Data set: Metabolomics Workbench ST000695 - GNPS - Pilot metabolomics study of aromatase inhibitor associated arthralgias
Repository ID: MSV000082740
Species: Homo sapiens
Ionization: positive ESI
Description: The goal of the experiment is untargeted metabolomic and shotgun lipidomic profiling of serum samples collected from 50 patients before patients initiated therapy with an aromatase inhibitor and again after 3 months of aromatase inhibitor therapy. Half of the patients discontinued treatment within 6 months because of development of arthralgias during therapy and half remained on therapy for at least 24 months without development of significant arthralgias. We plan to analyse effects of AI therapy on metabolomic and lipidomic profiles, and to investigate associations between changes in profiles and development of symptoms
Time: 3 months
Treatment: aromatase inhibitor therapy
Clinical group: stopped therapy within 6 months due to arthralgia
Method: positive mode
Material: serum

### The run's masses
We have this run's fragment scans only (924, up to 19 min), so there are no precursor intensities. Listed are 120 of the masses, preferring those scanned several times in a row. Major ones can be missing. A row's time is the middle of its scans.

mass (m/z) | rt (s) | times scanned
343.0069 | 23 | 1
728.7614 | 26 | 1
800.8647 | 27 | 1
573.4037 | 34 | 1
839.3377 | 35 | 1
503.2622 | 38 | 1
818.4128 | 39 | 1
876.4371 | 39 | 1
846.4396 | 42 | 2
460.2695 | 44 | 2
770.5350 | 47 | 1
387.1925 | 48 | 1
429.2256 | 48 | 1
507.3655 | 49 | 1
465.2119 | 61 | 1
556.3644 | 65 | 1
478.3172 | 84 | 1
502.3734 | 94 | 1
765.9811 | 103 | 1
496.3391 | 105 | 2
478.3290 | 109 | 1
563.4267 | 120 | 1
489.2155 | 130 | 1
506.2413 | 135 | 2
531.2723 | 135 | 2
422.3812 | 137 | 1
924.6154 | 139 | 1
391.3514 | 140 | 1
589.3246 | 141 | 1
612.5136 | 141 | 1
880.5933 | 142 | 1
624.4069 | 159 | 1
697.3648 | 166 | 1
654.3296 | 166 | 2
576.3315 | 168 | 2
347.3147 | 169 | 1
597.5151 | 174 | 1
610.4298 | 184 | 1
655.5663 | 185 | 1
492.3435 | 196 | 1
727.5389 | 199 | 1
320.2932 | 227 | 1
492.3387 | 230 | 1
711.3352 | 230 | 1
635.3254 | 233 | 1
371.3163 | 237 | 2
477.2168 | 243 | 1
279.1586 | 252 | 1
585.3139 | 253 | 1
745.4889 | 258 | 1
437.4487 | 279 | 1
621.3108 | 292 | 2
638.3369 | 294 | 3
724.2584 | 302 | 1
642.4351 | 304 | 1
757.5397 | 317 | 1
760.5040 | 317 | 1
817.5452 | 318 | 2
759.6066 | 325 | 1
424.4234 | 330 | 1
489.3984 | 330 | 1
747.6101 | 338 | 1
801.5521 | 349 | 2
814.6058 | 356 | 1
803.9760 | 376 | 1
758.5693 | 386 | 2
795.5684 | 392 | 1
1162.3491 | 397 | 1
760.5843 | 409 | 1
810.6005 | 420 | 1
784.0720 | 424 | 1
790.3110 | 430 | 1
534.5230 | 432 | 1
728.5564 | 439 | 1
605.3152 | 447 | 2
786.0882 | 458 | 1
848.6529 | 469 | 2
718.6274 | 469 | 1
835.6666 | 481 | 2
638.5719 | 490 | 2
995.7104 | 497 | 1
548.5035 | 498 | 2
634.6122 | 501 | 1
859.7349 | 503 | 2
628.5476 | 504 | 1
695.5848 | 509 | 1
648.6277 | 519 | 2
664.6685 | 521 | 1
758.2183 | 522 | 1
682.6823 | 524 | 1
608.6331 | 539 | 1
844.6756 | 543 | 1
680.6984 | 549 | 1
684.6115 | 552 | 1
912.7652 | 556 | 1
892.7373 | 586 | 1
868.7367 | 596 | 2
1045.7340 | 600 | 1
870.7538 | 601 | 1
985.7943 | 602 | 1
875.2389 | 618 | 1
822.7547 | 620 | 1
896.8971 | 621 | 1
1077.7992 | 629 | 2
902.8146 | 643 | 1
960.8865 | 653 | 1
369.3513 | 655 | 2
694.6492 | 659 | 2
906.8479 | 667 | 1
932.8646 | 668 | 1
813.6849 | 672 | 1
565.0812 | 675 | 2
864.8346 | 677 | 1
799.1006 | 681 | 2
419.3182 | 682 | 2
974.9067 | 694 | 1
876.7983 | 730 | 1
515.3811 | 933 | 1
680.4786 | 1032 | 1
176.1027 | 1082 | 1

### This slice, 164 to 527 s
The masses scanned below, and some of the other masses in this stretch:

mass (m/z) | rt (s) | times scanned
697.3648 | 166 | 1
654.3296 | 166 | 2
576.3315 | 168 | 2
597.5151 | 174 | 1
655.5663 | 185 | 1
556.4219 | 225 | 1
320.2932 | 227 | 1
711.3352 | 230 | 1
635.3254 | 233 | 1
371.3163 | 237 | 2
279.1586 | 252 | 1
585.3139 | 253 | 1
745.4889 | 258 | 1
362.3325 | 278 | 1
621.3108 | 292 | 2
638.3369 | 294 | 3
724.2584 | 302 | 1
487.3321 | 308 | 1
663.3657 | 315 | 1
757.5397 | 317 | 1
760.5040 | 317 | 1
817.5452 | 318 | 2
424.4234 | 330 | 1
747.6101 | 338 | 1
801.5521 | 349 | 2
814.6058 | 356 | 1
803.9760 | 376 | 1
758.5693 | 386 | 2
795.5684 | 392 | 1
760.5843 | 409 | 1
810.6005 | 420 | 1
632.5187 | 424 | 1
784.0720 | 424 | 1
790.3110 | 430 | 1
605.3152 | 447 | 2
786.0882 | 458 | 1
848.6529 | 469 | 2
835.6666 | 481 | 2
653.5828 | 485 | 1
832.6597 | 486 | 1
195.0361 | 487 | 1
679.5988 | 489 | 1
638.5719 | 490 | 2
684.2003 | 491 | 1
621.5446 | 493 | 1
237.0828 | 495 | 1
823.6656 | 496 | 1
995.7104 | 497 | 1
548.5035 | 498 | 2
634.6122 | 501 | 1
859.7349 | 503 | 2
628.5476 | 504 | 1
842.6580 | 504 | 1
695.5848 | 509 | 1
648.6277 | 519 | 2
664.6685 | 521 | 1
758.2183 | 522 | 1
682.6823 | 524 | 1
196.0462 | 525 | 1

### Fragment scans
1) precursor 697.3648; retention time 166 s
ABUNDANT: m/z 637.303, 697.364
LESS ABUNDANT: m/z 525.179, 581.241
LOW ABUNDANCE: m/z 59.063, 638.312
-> Ranked ion formulas (unconfirmed): C32H57O16+, score 0.17.

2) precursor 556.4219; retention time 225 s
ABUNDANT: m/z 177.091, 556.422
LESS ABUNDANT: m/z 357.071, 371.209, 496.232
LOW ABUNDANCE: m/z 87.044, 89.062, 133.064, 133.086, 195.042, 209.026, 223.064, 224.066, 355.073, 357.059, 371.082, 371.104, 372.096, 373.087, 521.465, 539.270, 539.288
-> Ranked ion formulas (unconfirmed): C31H58NO7+, score 0.22.

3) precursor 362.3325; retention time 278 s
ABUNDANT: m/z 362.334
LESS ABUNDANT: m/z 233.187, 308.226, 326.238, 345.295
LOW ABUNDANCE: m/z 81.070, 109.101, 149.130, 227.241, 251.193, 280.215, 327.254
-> Low-mass fragments fit 109.101 C8H13+, 81.070 C6H9+.

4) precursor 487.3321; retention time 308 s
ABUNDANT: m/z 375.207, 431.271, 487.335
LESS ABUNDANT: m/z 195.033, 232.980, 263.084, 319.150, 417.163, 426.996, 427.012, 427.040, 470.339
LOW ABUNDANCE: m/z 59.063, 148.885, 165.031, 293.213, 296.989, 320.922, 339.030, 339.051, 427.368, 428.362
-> Ion C30H48O3P+, likely [M+H]+ of C30H47O3P; structure open. Class: Benzene and substituted derivatives.
Peak formulas, by exact mass:
375.207 C22H32O3P+ (loss of C8H16)
431.271 C26H40O3P+ (loss of C4H8)
487.335 precursor

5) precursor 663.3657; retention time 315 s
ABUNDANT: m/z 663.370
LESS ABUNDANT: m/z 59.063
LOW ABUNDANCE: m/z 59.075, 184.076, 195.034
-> Tentative composition C35H57N2O6P2+. This ion alone may not settle the call.

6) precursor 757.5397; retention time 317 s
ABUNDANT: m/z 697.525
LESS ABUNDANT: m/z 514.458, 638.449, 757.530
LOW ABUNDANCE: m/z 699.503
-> Ranked ion formulas (unconfirmed): C49H73O6+, score 0.11. Losses from the precursor: C2H4O2 to 697.525.

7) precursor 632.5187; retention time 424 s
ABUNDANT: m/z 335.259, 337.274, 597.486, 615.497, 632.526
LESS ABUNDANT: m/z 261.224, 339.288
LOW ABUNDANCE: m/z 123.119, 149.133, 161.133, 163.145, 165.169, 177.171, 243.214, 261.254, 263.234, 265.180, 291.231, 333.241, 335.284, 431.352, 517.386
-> Ion C39H70NO5+, likely [M+NH4]+ of C39H66O5; structure open. Class: Glycerolipids.
Peak formulas, by exact mass:
261.224 C18H29O+
265.180 C16H25O3+
335.259 C21H35O3+
337.274 C21H37O3+
339.288 C21H39O3+
517.386 C32H53O5+ (loss of C7H17N)
597.486 C39H65O4+ (loss of H2O + NH3)
615.497 C39H67O5+ (loss of NH3)
632.526 precursor

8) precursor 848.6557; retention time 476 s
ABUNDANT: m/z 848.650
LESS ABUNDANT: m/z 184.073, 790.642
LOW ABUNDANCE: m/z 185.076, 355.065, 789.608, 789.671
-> Lipid: PC O-42:6 (C50H90NO7P, [M+H]+).
Peak formulas, by exact mass:
184.073 C5H15NO4P+
790.642 C48H89NO5P+ (loss of C2H2O2)
848.650 precursor

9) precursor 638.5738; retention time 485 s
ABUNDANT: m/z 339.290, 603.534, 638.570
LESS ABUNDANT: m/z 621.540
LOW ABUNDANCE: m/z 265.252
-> DG 18:1_18:1, C39H72O5, [M+NH4]+; diacylglycerol by its class-specific fragments.
Peak formulas, by exact mass:
339.290 C21H39O3+
603.534 C39H71O4+ (loss of H2O + NH3)
638.570 precursor

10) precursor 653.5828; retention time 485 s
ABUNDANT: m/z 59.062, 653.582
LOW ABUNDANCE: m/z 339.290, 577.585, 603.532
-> The ion is C39H77N2O5+. This ion alone may not settle the call.

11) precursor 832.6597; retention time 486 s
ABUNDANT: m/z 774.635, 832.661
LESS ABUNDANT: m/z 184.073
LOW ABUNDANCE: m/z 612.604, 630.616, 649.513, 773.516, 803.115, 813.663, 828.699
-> Tentatively the lipid HexCer 42:2;O2 (C48H91NO8, [M+Na]+). This ion alone may not settle the call.

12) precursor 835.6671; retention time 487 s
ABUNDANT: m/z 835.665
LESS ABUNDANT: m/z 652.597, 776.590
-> [M+Na]+ of SM 42:2;O2, C47H93N2O6P.
Peak formulas, by exact mass:
776.590 C44H84NNaO6P+ (loss of C3H9N)
835.665 precursor

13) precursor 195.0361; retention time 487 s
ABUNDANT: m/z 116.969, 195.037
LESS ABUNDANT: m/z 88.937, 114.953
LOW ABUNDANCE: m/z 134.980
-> Reads as inorganic or metal-containing ion.

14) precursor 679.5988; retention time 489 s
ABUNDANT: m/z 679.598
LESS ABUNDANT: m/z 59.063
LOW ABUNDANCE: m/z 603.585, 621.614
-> Tentative composition C41H79N2O5+. This ion alone may not settle the call.

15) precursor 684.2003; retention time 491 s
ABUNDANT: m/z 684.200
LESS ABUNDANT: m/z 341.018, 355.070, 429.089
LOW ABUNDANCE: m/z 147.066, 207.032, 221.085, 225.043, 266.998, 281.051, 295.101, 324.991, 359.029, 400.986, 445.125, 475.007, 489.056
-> Reads as siloxane background ion.

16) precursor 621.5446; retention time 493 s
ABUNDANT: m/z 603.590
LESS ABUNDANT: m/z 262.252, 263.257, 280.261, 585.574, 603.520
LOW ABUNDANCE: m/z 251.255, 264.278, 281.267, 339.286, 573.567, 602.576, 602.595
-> Elutes with scan 9, and together they fit one molecule, C39H72O5, as [M+NH4]+ there and [M+H]+ here. The ion is then C39H73O5+.

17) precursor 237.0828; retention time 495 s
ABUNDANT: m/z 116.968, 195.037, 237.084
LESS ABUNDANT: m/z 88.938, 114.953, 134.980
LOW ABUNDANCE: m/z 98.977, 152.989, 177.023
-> Reads as inorganic or metal-containing ion.

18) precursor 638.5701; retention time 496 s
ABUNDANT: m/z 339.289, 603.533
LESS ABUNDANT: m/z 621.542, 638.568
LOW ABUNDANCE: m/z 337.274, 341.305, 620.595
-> The fragments point to diacylglycerol: DG 18:1_18:1, C39H72O5, [M+NH4]+. Chain lengths come from the fragments; sn-positions and double-bond positions are open.
Peak formulas, by exact mass:
337.274 C21H37O3+
339.289 C21H39O3+
341.305 C21H41O3+
603.533 C39H71O4+ (loss of H2O + NH3)
621.542 C39H73O5+ (loss of NH3)
638.568 precursor

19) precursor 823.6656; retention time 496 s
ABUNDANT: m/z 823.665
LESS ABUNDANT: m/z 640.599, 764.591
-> [M+Na]+ of SM 41:1;O2, C46H93N2O6P.
Peak formulas, by exact mass:
764.591 C43H84NNaO6P+ (loss of C3H9N)
823.665 precursor

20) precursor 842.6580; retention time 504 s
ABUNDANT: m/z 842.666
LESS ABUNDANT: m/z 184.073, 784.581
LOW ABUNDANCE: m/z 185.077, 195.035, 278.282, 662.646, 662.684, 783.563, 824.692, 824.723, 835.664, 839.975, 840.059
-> PC 40:2, C48H92NO8P, [M+H]+; phosphatidylcholine by its class-specific fragments.
Peak formulas, by exact mass:
184.073 C5H15NO4P+
662.646 C43H84NO3+ (loss of C5H9O5P)
784.581 C44H83NO8P+ (loss of C4H10)
842.666 precursor

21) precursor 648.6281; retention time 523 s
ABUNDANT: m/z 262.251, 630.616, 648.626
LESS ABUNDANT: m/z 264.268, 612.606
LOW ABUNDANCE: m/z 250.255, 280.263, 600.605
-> Ion C42H82NO3+, likely [M+H]+ of C42H81NO3; structure open. Class: Sphingolipids.
Peak formulas, by exact mass:
262.251 C18H32N+
264.268 C18H34N+
280.263 C18H34NO+
612.606 C42H78NO+ (loss of 2 H2O)
630.616 C42H80NO2+ (loss of H2O)
648.626 precursor

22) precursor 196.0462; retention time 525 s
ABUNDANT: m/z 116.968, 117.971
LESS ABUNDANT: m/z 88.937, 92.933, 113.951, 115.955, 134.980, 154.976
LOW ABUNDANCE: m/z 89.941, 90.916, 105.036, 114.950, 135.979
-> Reads as inorganic or metal-containing ion.

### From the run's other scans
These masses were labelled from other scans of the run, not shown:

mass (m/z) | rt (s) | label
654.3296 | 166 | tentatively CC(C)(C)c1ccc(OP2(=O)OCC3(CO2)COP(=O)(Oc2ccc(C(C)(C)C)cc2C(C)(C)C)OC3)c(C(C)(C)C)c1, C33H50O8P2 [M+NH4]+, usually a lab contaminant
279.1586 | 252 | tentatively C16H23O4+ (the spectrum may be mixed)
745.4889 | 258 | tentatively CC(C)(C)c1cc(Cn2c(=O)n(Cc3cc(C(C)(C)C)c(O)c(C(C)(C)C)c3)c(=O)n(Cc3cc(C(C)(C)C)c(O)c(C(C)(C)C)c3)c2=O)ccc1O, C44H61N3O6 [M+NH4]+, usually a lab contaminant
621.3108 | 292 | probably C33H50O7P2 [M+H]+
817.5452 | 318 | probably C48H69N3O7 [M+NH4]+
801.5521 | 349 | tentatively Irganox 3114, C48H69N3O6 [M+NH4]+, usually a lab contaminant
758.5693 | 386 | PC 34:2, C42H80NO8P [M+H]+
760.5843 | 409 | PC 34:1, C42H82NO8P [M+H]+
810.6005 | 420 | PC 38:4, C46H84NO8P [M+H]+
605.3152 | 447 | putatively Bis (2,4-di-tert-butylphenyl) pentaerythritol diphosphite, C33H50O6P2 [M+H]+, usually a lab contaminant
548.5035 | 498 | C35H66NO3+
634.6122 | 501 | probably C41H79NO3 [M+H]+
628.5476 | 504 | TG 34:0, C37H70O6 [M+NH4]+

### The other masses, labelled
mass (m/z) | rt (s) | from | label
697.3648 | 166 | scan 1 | unassigned
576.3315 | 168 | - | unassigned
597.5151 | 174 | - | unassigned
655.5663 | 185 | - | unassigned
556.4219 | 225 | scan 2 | unassigned
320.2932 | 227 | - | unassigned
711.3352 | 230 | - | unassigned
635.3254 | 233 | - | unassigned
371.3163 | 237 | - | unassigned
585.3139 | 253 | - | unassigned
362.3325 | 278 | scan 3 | unassigned
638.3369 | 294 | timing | probably [M+NH4]+ of the molecule that gives 621.3108 (C33H50O7P2)
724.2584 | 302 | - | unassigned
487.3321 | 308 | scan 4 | probably C30H47O3P [M+H]+
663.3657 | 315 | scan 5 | tentatively C35H57N2O6P2+
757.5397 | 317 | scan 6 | unassigned
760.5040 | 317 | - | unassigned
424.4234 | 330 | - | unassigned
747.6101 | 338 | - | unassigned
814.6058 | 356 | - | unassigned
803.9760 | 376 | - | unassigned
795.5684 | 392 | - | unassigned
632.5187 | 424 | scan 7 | probably C39H66O5 [M+NH4]+
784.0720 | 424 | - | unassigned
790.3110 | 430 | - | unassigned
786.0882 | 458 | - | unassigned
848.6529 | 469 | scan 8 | PC O-42:6, C50H90NO7P [M+H]+
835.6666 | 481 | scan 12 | SM 42:2;O2, C47H93N2O6P [M+Na]+
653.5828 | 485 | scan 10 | probably C39H77N2O5+
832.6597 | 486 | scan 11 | tentatively HexCer 42:2;O2, C48H91NO8 [M+Na]+
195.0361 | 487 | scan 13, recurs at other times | probably an inorganic or metal-containing ion (perhaps background, or a peak's tail)
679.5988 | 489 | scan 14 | tentatively C41H79N2O5+
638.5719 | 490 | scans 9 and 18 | DG 18:1_18:1, C39H72O5 [M+NH4]+
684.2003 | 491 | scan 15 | probably a siloxane background ion
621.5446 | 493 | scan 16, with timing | probably [M+H]+ of the molecule that gives 638.5719 (DG 18:1_18:1)
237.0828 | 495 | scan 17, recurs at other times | probably an inorganic or metal-containing ion (perhaps background, or a peak's tail)
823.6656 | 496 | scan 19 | SM 41:1;O2, C46H93N2O6P [M+Na]+
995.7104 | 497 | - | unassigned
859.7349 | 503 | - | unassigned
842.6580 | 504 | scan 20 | PC 40:2, C48H92NO8P [M+H]+
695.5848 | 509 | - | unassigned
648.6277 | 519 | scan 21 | probably C42H81NO3 [M+H]+
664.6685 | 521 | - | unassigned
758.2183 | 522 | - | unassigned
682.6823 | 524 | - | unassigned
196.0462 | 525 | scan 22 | probably an inorganic or metal-containing ion

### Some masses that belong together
- At 292 s, 2 masses probably come from one molecule, C33H50O7P2: 621.3108 [M+H]+ and 638.3369 [M+NH4]+.
- At 490 s, 2 masses probably come from one molecule, DG 18:1_18:1 (C39H72O5): 638.5719 [M+NH4]+ and 621.5446 [M+H]+.